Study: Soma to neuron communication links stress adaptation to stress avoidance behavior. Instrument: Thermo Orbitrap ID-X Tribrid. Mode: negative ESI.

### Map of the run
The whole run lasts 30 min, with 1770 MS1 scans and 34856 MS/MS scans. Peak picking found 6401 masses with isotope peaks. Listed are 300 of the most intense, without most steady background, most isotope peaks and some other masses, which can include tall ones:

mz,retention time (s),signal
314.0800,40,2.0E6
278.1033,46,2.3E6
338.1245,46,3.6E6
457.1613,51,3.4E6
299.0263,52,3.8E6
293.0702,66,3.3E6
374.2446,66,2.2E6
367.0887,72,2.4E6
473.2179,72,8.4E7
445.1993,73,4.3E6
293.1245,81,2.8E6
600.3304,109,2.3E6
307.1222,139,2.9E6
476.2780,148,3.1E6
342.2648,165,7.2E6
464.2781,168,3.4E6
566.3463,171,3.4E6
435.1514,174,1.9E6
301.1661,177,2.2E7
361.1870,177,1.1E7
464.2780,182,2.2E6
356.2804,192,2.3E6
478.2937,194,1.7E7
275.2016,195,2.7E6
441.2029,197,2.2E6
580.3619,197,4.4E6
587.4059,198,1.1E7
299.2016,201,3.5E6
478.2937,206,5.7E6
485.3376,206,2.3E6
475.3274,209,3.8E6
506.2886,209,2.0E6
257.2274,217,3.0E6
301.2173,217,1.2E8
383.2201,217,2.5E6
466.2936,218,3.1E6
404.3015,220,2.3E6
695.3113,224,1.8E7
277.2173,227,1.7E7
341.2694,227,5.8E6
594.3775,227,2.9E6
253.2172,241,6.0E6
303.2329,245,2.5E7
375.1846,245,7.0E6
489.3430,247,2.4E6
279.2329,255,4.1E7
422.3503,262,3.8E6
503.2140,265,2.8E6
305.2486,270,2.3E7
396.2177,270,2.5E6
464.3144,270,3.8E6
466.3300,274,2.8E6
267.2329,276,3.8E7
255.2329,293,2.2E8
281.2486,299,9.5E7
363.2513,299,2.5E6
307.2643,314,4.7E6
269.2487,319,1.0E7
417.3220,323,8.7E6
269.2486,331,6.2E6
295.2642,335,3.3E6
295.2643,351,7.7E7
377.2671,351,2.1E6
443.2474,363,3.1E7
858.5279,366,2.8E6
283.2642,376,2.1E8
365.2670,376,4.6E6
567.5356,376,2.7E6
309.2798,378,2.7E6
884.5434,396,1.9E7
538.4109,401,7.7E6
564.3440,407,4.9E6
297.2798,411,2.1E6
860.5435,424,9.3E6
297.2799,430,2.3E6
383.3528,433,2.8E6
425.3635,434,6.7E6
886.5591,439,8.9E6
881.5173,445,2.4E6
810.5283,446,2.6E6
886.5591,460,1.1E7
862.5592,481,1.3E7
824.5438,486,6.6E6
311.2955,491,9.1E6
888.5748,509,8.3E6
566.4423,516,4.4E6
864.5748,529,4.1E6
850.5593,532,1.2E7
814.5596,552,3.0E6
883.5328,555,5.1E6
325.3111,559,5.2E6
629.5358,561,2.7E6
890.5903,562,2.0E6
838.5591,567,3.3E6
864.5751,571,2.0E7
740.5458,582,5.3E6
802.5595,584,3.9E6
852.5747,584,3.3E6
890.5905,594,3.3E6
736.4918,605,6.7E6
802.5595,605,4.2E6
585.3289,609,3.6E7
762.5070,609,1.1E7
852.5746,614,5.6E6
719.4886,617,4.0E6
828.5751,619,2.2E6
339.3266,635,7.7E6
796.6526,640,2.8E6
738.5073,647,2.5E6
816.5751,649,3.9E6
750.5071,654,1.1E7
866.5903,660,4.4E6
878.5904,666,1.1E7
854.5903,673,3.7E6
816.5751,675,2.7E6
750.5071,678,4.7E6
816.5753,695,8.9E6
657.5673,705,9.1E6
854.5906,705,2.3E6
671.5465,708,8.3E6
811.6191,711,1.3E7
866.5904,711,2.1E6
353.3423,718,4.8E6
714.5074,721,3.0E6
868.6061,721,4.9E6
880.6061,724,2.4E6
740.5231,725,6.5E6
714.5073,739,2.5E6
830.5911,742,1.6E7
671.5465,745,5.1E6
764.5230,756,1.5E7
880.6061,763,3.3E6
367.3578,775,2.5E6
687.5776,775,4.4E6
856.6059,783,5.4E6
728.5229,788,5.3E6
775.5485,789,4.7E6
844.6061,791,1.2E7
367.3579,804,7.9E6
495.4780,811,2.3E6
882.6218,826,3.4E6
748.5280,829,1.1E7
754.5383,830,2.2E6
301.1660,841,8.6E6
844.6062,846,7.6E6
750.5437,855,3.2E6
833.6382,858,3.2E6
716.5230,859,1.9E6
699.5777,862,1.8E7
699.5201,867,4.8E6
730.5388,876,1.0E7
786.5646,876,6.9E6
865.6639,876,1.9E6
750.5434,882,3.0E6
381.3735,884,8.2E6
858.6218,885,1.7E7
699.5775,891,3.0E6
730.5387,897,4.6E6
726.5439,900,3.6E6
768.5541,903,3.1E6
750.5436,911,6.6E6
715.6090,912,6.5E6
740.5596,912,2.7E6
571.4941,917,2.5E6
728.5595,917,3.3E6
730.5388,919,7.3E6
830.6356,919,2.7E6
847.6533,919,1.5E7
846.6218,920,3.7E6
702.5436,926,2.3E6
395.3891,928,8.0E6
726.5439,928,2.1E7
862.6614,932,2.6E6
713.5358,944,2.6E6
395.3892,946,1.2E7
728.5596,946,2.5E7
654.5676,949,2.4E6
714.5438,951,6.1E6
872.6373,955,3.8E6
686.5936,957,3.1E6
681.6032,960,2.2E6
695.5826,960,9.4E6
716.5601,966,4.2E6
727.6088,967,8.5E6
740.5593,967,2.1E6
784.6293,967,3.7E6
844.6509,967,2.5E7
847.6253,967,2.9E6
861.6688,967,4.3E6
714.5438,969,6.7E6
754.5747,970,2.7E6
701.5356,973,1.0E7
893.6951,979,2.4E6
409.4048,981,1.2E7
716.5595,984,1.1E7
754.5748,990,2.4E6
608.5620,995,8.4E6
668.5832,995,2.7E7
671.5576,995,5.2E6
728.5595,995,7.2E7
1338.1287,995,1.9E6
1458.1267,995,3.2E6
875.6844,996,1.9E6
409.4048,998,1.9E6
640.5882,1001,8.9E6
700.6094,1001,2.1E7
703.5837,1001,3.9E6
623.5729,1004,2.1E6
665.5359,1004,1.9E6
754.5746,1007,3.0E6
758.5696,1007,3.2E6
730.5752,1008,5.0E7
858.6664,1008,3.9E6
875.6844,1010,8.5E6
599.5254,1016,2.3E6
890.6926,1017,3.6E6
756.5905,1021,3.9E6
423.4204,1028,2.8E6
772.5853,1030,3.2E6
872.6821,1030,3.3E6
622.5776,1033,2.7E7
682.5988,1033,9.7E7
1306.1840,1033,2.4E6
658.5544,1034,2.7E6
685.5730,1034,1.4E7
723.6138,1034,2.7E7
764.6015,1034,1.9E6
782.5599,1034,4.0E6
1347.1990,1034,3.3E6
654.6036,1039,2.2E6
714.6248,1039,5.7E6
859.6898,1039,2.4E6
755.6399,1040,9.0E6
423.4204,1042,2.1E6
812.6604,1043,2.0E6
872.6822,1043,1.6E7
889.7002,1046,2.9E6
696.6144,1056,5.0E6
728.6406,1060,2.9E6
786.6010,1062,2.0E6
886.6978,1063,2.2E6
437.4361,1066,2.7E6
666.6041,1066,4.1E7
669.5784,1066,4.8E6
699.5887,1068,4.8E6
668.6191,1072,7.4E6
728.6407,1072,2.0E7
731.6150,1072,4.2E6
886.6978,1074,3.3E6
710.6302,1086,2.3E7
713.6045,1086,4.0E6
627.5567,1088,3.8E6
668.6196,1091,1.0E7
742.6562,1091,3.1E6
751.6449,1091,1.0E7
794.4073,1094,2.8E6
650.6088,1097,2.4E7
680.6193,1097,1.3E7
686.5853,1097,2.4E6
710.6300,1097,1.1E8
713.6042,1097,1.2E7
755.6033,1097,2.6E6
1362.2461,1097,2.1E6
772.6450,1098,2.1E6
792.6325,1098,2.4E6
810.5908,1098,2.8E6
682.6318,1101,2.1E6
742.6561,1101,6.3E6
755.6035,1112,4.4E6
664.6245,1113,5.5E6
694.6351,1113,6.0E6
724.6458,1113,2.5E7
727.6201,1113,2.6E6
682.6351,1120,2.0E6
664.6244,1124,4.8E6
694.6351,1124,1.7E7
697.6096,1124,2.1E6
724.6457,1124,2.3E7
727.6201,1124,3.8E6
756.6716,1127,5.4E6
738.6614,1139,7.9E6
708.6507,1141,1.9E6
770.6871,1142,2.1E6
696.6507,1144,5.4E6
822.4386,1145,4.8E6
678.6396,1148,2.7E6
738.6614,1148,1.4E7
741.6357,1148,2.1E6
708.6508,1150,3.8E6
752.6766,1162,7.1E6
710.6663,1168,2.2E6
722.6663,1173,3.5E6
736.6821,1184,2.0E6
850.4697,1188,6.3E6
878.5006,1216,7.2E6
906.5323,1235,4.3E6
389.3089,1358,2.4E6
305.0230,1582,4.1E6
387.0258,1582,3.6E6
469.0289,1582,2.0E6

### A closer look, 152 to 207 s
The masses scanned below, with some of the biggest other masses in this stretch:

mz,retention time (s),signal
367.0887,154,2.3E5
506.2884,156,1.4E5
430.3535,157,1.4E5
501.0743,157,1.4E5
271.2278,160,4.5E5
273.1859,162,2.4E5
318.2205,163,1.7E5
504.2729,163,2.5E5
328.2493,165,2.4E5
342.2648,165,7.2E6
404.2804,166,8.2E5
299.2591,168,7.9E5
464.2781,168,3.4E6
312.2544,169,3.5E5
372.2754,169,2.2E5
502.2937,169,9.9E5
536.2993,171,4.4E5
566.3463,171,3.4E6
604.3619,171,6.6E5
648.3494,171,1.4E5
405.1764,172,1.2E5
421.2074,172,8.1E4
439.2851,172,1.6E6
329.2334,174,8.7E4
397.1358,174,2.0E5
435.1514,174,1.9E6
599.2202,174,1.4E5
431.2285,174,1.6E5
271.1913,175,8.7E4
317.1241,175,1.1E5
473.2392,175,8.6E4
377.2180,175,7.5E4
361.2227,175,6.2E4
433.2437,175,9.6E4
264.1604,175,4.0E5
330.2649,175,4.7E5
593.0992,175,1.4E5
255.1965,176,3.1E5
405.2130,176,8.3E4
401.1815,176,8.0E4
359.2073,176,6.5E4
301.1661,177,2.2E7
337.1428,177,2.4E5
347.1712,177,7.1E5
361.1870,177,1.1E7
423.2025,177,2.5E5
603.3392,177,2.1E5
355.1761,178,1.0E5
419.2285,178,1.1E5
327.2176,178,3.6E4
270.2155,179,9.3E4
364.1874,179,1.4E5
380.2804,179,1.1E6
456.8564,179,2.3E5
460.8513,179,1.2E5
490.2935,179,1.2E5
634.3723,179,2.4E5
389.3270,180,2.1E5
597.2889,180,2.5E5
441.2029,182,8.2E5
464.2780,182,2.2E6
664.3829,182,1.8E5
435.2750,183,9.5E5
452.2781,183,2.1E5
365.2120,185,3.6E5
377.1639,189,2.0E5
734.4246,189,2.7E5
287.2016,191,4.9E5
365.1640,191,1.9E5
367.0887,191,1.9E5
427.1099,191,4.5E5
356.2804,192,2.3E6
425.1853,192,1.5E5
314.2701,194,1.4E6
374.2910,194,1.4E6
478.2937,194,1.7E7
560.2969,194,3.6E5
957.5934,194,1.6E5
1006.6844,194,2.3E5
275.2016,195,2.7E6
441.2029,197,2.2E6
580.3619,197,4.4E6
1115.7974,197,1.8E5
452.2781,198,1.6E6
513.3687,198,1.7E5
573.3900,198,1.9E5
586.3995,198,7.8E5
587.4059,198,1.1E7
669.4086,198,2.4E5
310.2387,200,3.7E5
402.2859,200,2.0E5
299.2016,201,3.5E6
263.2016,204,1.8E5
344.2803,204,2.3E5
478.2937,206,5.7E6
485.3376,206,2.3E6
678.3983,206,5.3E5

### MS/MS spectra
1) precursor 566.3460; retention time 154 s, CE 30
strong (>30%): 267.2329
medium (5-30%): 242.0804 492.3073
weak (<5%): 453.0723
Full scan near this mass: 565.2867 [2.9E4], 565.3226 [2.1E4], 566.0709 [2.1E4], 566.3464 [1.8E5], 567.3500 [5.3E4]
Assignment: Ion formula C27H53NO9P-; adduct and structure open. Confidence 1.00. Likely class: Glycerophospholipids.
Annotated peaks: 242.0804: C7H17NO6P-; 267.2329: C17H31O2-

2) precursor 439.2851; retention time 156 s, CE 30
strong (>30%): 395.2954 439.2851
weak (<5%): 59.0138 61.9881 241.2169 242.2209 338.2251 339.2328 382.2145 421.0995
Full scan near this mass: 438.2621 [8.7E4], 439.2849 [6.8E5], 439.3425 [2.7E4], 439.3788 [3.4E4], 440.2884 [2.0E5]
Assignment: Ion C28H39O4-, likely [M-H]- of C28H40O4; structure open. Confidence 0.89.
Annotated peaks: 59.0138: C2H3O2-; 338.2251: C23H30O2-•; 339.2328: C23H31O2-; 382.2145: C24H30O4-•; 395.2954: C27H39O2- (CO2 lost); 439.2851: C28H39O4- (precursor)

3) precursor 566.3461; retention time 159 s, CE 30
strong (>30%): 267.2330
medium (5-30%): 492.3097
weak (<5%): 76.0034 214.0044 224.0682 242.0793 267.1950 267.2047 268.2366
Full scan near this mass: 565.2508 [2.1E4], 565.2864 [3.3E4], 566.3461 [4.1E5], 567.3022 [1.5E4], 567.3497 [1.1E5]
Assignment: Ion formula C27H53NO9P-; adduct and structure open. Confidence 1.00. Likely class: Glycerophospholipids.
Annotated peaks: 267.2330: C17H31O2-; 492.3097: C24H47NO7P- (C3H6O2 lost)

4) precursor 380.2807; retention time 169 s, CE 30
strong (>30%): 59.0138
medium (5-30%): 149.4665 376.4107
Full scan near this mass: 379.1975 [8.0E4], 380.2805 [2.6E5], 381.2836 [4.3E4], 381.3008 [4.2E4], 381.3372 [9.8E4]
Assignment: Ion formula C22H38NO4-; adduct and structure open. A better scan would help confirm this. Confidence 0.96.
Annotated peaks: 59.0138: C2H3O2-

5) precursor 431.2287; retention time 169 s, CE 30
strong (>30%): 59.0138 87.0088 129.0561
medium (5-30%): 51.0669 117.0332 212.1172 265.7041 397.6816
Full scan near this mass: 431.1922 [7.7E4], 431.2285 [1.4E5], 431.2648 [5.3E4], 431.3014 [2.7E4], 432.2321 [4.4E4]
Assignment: Ion formula probably C21H35O9-. A better scan would help confirm this. Confidence 0.89. The spectrum may be mixed.
Annotated peaks: 59.0138: C2H3O2-; 87.0088: C3H3O3-; 129.0561: C6H9O3-

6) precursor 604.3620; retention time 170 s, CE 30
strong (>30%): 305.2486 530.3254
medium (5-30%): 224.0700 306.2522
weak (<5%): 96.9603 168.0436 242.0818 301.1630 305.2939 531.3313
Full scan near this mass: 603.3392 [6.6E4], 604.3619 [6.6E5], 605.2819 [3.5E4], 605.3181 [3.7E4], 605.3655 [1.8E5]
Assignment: Ion C30H55NO9P-, likely [M+CH3COO]- of C28H52NO7P; structure open. Confidence 0.86. Likely class: Glycerophospholipids.
Annotated peaks: 224.0700: C7H15NO5P-; 305.2486: C20H33O2-; 530.3254: C27H49NO7P- (C3H6O2 lost)

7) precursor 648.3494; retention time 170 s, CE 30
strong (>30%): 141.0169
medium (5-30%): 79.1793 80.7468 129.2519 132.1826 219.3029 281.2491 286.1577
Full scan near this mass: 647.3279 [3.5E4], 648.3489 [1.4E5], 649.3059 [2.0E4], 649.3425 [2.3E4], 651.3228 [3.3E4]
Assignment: Ion formula probably C29H56NNaO11P-. Another ion of the same compound would help confirm this. Confidence 0.77.
Annotated peaks: 141.0169: C4H6NaO4-; 281.2491: C18H33O2-

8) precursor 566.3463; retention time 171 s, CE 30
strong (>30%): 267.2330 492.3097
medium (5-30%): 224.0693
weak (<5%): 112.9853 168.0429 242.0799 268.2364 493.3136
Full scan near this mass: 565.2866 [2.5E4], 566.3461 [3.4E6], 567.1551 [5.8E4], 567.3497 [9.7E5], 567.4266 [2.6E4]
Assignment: Ion formula C27H53NO9P-; adduct and structure open. Confidence 1.00. Likely class: Glycerophospholipids.
Annotated peaks: 224.0693: C7H15NO5P-; 267.2330: C17H31O2-; 492.3097: C24H47NO7P- (C3H6O2 lost)

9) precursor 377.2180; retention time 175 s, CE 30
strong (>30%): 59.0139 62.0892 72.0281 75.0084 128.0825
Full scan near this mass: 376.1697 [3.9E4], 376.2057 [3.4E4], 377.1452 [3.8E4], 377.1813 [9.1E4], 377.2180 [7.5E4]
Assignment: Ion formula C18H33O8-; adduct and structure open. Another ion of the same compound would help confirm this. Confidence 0.91.
Annotated peaks: 59.0139: C2H3O2-; 75.0084: C2H3O3-

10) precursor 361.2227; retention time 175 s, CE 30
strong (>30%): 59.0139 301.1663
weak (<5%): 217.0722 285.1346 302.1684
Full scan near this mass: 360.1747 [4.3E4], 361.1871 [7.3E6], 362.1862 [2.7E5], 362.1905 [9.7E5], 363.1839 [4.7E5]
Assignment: Ion formula C18H33O7-; adduct and structure open. A better scan would help confirm this. Confidence 0.97. The spectrum may be mixed.
Annotated peaks: 59.0139: C2H3O2-; 301.1663: C15H25O6- (C3H8O lost)

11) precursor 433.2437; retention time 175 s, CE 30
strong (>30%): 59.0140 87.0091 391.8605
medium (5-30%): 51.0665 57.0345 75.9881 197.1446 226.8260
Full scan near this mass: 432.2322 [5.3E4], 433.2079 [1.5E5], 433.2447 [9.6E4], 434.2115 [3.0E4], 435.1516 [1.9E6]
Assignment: Ion formula probably C21H37O9-. Another ion of the same compound would help confirm this. Confidence 0.73. The spectrum may be mixed.
Annotated peaks: 57.0345: C3H5O-; 59.0140: C2H3O2-; 87.0091: C3H3O3-

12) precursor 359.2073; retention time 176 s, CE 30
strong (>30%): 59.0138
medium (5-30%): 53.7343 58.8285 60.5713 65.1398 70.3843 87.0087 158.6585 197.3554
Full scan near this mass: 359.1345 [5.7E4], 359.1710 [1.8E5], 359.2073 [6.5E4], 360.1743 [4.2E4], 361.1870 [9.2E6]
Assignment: Ion formula C18H31O7-; adduct and structure open. Confidence 0.98. The spectrum may be mixed.
Annotated peaks: 59.0138: C2H3O2-; 87.0087: C3H3O3-

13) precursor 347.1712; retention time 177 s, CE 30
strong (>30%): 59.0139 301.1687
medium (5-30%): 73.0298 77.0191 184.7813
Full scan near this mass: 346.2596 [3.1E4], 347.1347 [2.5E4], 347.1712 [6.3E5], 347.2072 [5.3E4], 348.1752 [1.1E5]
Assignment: Ion formula probably C16H27O8-.

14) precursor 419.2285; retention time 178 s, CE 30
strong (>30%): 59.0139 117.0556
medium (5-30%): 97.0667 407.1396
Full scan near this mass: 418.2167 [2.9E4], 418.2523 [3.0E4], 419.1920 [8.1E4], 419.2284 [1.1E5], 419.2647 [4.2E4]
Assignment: Ion formula C20H35O9-; adduct and structure open. A better scan would help confirm this. Confidence 0.95. The spectrum may be mixed.
Annotated peaks: 59.0139: C2H3O2-; 97.0667: C6H9O-; 117.0556: C5H9O3-

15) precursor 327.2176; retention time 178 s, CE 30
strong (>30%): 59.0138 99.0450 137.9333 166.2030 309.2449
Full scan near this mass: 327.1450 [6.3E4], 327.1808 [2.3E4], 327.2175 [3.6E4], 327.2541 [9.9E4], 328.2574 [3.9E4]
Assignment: Ion formula probably C18H31O5-. Confidence 0.77. The spectrum may be mixed.
Annotated peaks: 59.0138: C2H3O2-; 99.0450: C5H7O2-

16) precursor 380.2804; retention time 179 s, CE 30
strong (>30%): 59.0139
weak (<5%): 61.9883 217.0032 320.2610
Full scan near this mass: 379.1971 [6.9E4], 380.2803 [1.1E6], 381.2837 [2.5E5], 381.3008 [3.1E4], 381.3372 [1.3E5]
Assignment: Ion formula C22H38NO4-; adduct and structure open. Confidence 0.98.
Annotated peaks: 59.0139: C2H3O2-

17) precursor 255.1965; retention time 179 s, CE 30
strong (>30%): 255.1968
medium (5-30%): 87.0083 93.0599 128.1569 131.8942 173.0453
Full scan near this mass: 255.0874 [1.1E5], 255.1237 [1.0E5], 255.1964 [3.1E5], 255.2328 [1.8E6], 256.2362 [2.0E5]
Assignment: Ion formula probably C15H27O3-. The spectrum may be mixed.

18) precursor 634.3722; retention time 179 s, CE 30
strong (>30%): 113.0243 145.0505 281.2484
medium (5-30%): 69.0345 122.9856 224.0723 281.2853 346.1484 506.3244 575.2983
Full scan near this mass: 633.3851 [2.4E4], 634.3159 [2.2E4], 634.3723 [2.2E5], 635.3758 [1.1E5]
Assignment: Ion formula probably C31H57NO10P-.
Annotated peaks: 69.0345: C4H5O-; 113.0243: C5H5O3-; 122.9856: C2H4O4P-; 145.0505: C6H9O4-; 224.0723: C14H10NO2-; 281.2484: C18H33O2-; 281.2853: C19H37O-; 506.3244: C25H49NO7P-; 575.2983: C28H48O10P- (C3H9N lost)

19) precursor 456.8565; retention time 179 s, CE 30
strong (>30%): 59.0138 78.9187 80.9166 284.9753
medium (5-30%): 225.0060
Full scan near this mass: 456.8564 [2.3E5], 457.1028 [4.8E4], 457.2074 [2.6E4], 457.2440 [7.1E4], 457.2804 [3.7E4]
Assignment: Reads as inorganic or metal-containing ion. Confidence 0.80.

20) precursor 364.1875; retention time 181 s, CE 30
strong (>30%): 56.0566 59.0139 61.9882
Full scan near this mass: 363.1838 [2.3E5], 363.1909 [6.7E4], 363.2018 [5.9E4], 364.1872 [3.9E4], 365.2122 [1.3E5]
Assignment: Ion formula probably C18H26N3O5-. Confidence 0.64.
Annotated peaks: 59.0139: C2H3O2-

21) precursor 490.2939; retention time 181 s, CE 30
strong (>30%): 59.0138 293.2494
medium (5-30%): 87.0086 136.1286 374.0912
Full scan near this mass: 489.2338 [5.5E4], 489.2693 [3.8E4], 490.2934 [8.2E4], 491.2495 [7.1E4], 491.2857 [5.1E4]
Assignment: Ranked ion formulas (unconfirmed): C24H45NO7P-, score 0.64. The first would be C24H46NO7P as [M-H]-. Assuming C24H45NO7P-: assigned ions: 293.2494 C19H33O2-, 87.0086 C3H3O3-, 59.0138 C2H3O2-. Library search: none.

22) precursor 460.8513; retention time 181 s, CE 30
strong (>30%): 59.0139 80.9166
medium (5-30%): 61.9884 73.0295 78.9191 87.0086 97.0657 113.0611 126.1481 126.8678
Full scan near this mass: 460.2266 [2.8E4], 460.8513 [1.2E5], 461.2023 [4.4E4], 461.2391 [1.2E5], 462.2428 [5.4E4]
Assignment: No confident formula. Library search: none. The spectrum may be mixed.

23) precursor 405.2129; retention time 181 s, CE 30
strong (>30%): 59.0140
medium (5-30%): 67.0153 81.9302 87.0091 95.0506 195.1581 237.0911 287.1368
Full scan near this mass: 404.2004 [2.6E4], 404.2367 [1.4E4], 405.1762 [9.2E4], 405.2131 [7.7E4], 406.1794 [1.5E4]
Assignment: Ion formula probably C19H33O9-. A better scan would help confirm this. Confidence 0.83. The spectrum may be mixed.
Annotated peaks: 59.0140: C2H3O2-; 87.0091: C3H3O3-; 95.0506: C6H7O-

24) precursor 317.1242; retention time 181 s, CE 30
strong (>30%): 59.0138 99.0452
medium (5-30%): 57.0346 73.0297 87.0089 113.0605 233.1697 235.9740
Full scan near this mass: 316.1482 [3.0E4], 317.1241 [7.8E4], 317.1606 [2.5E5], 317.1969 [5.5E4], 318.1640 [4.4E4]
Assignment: Ion formula probably C14H21O8-. Confidence 0.57. The spectrum may be mixed.
Annotated peaks: 57.0346: C3H5O-; 59.0138: C2H3O2-; 73.0297: C3H5O2-; 87.0089: C3H3O3-; 99.0452: C5H7O2-; 113.0605: C6H9O2-

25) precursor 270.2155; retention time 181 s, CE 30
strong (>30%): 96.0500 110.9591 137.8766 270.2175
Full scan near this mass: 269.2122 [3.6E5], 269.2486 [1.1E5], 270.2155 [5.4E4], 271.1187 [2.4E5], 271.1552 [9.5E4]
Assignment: Ion formula probably C16H29O3-. What was isolated is the M+1 isotope of that ion. The spectrum may be mixed.

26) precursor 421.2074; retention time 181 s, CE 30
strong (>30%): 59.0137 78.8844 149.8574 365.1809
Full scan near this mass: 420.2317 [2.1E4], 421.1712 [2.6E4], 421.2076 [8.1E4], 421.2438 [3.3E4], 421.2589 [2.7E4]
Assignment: Ion formula probably C19H33O10-. Confidence 0.89. The spectrum may be mixed.
Annotated peaks: 59.0137: C2H3O2-; 365.1809: C16H29O9- (C3H4O lost)

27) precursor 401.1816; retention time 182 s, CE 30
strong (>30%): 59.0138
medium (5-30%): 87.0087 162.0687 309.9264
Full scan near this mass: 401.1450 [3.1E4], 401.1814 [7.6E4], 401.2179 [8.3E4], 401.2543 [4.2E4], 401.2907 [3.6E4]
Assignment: Ion formula C19H29O9-; adduct and structure open. A better scan would help confirm this. Confidence 0.90. The spectrum may be mixed.
Annotated peaks: 59.0138: C2H3O2-; 87.0087: C3H3O3-; 162.0687: C10H10O2-•

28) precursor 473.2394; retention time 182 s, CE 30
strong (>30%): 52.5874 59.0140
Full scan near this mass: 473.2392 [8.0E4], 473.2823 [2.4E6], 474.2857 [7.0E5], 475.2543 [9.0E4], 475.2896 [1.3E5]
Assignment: Ion formula probably C23H37O10-. A better scan would help confirm this. The spectrum may be mixed.

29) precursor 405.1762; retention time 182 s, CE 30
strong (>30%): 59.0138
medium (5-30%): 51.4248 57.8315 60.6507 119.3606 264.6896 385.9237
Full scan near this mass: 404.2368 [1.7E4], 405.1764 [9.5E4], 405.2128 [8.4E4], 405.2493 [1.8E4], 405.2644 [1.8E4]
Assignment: Ion formula C18H29O10-; adduct and structure open. A better scan would help confirm this. Some main peaks are unassigned, so the spectrum may be mixed. The spectrum may be mixed.

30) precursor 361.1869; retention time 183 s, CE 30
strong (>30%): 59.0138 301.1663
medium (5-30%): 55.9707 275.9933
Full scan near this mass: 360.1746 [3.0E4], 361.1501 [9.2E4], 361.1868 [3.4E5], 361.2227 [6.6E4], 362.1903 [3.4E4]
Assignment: Ion formula C17H29O8-; adduct and structure open. A better scan would help confirm this. Confidence 0.93.
Annotated peaks: 59.0138: C2H3O2-; 301.1663: C15H25O6- (C2H4O2 lost)

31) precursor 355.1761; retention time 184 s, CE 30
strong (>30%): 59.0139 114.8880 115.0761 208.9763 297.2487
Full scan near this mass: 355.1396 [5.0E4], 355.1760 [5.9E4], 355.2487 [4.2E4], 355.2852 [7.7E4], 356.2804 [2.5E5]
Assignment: Ion formula probably C18H27O7-. A better scan would help confirm this. The spectrum may be mixed.

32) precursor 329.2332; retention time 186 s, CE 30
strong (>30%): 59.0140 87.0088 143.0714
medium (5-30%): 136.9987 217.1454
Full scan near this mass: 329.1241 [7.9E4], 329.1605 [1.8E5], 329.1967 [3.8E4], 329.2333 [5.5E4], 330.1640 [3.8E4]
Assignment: Ion formula C18H33O5-; adduct and structure open. Confidence 0.90.
Annotated peaks: 59.0140: C2H3O2-; 87.0088: C3H3O3-; 143.0714: C7H11O3-; 217.1454: C11H21O4-

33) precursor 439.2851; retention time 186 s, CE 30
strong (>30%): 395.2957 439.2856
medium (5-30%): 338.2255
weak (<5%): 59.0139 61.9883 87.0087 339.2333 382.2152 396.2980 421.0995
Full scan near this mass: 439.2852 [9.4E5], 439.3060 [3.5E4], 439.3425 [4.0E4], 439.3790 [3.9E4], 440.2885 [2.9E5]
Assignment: Ion C28H39O4-, likely [M-H]- of C28H40O4; structure open. Confidence 0.89.
Annotated peaks: 338.2255: C23H30O2-•; 339.2333: C23H31O2-; 382.2152: C24H30O4-•; 395.2957: C27H39O2- (CO2 lost); 439.2856: C28H39O4- (precursor)

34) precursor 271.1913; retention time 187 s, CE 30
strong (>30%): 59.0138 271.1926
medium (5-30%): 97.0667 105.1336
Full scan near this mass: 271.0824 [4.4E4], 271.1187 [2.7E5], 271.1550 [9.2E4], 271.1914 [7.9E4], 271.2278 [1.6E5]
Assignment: Ion formula C15H27O4-; adduct and structure open. Confidence 0.99.
Annotated peaks: 59.0138: C2H3O2-; 97.0667: C6H9O-; 271.1926: C15H27O4- (precursor)

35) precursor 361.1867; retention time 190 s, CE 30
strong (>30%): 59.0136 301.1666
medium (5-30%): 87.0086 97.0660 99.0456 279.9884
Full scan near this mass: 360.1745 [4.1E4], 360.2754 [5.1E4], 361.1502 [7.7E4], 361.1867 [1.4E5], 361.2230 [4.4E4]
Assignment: Ion formula C17H29O8-; adduct and structure open. Confidence 0.94.
Annotated peaks: 59.0136: C2H3O2-; 87.0086: C3H3O3-; 97.0660: C6H9O-; 99.0456: C5H7O2-; 301.1666: C15H25O6- (C2H4O2 lost)

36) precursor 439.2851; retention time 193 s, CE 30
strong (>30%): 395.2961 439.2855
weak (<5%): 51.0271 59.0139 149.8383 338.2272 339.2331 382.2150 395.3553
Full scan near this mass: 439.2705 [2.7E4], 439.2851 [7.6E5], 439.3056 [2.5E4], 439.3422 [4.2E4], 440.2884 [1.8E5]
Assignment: Ion C28H39O4-, likely [M-H]- of C28H40O4; structure open. Confidence 0.96.
Annotated peaks: 59.0139: C2H3O2-; 382.2150: C24H30O4-•; 395.2961: C27H39O2- (CO2 lost); 439.2855: C28H39O4- (precursor)
Structure candidates for C28H40O4 [M-H]-, most likely first: CCC1C(=C=O)C2C3CCC(C(C)CCC(=O)O)C3(C)CCC2C2(C)CCC(=C=O)CC12, p=0.15; CC(C)C1=CC23CCC4C(C)(C(=O)O)CCCC4(C)C2CC1C1C2CC(CC2C(=O)O)C13, p=0.05; 13'-carboxy-gamma-tocotrienol, CC(=CCCC(C)=CCCC1(C)CCc2cc(O)c(C)c(C)c2O1)CCC=C(C)C(=O)O, p=0.04; something else, p=0.76

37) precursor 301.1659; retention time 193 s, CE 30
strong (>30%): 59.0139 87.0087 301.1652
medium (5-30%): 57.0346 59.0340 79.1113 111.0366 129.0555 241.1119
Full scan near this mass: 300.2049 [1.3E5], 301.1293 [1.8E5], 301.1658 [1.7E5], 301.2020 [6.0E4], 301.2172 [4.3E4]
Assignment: This mass peaks at the same time as that of scan 13, and the two masses fit one molecule, C15H26O6, as [M+HCOO]- there and [M-H]- here. That would make the ion C15H25O6-.
Annotated peaks: 57.0346: C3H5O-; 59.0139: C2H3O2-; 87.0087: C3H3O3-; 129.0555: C6H9O3-; 301.1652: C15H25O6- (precursor)

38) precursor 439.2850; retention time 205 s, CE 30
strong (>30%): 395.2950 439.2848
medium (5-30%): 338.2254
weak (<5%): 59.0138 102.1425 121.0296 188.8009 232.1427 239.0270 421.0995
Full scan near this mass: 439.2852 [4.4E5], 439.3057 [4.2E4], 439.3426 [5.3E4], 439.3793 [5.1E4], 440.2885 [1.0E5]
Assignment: Ion C28H39O4-, likely [M-H]- of C28H40O4; structure open. A better scan would help confirm this. Confidence 0.83.
Annotated peaks: 59.0138: C2H3O2-; 121.0296: C7H5O2-; 338.2254: C23H30O2-•; 395.2950: C27H39O2- (CO2 lost); 439.2848: C28H39O4- (precursor)

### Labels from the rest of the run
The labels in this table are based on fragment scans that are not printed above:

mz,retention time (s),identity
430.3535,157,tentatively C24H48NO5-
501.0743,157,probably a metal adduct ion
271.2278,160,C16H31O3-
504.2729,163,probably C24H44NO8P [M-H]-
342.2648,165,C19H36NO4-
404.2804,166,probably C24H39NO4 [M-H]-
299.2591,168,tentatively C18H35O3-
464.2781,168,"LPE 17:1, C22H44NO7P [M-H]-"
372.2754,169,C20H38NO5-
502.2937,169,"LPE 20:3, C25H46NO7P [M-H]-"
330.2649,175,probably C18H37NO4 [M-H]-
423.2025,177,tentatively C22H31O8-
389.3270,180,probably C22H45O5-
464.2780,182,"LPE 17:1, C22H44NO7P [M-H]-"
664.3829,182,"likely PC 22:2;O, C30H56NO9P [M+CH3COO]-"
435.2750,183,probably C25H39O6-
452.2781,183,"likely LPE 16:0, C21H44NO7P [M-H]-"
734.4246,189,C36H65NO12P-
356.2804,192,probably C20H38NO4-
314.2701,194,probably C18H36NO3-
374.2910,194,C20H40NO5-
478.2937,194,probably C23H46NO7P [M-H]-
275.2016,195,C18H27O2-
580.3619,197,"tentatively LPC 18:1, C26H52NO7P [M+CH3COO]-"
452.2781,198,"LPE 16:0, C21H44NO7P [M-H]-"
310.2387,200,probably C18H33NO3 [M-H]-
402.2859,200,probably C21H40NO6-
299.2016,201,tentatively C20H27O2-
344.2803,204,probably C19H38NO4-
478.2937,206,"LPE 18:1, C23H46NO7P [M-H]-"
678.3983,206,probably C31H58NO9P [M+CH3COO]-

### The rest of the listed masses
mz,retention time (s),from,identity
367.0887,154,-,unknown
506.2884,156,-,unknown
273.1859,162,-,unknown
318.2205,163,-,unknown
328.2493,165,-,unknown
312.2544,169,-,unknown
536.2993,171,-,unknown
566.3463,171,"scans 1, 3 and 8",C27H53NO9P-
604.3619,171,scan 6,probably C28H52NO7P [M+CH3COO]-
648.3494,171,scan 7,tentatively C29H56NNaO11P-
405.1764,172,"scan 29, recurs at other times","probably C18H29O10- (the spectrum may be mixed) (perhaps background, or a peak's tail)"
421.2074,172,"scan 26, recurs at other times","tentatively C19H33O10- (the spectrum may be mixed) (perhaps background, or a peak's tail)"
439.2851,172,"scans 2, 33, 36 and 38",probably C28H40O4 [M-H]-
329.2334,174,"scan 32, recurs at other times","C18H33O5- (perhaps background, or a peak's tail)"
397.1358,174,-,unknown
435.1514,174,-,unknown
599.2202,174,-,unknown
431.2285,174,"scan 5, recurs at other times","tentatively C21H35O9- (the spectrum may be mixed) (perhaps background, or a peak's tail)"
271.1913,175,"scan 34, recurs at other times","C15H27O4- (perhaps background, or a peak's tail)"
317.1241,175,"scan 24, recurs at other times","tentatively C14H21O8- (the spectrum may be mixed) (perhaps background, or a peak's tail)"
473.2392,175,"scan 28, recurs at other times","tentatively C23H37O10- (the spectrum may be mixed) (perhaps background, or a peak's tail)"
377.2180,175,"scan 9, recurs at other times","probably C18H33O8- (perhaps background, or a peak's tail)"
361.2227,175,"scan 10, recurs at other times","probably C18H33O7- (the spectrum may be mixed) (perhaps background, or a peak's tail)"
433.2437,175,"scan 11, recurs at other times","tentatively C21H37O9- (the spectrum may be mixed) (perhaps background, or a peak's tail)"
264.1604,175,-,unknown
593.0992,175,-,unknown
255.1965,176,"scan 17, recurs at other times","tentatively C15H27O3- (the spectrum may be mixed) (perhaps background, or a peak's tail)"
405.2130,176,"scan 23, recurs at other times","tentatively C19H33O9- (the spectrum may be mixed) (perhaps background, or a peak's tail)"
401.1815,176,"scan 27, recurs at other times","probably C19H29O9- (the spectrum may be mixed) (perhaps background, or a peak's tail)"
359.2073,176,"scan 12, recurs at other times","C18H31O7- (the spectrum may be mixed) (perhaps background, or a peak's tail)"
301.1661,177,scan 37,"C15H25O6-, which with 347.1712, 337.1428 and 603.3392 fits [M-H]- of C15H26O6"
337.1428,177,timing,probably [M+Cl]- of the molecule that gives 301.1661 (C15H26O6)
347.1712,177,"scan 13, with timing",probably [M+HCOO]- of the molecule that gives 301.1661 (C15H26O6)
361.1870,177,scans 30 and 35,probably C17H29O8-
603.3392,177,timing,probably [2M-H]- of the molecule that gives 301.1661 (C15H26O6)
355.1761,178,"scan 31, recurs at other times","tentatively C18H27O7- (the spectrum may be mixed) (perhaps background, or a peak's tail)"
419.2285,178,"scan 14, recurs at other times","probably C20H35O9- (the spectrum may be mixed) (perhaps background, or a peak's tail)"
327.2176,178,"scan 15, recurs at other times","tentatively C18H31O5- (the spectrum may be mixed) (perhaps background, or a peak's tail)"
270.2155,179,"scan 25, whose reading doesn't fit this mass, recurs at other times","unknown (perhaps background, or a peak's tail)"
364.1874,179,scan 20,tentatively C18H26N3O5-
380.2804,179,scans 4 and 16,probably C22H38NO4-
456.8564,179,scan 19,probably an inorganic or metal-containing ion
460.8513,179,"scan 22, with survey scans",probably an isotope peak of 458.8537
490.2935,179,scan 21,unknown
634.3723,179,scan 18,tentatively C31H57NO10P-
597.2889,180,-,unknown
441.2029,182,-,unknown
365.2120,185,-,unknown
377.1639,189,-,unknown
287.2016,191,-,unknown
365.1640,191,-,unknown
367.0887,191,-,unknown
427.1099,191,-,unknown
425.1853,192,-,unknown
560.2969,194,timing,probably [M-H+CH3COONa]- of the molecule that gives 478.2937 (C23H46NO7P)
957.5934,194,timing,probably [2M-H]- of the molecule that gives 478.2937 (C23H46NO7P)
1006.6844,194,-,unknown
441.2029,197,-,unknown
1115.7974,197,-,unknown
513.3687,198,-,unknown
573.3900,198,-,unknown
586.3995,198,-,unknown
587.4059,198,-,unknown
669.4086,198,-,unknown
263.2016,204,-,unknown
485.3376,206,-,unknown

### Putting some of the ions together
- At 177 s, 4 masses probably come from one molecule, C15H26O6: 301.1661 [M-H]-, 347.1712 [M+HCOO]-, 337.1428 [M+Cl]- and 603.3392 [2M-H]-.
- At 194 s, 3 masses probably come from one molecule, C23H46NO7P: 478.2937 [M-H]-, 560.2969 [M-H+CH3COONa]- and 957.5934 [2M-H]-.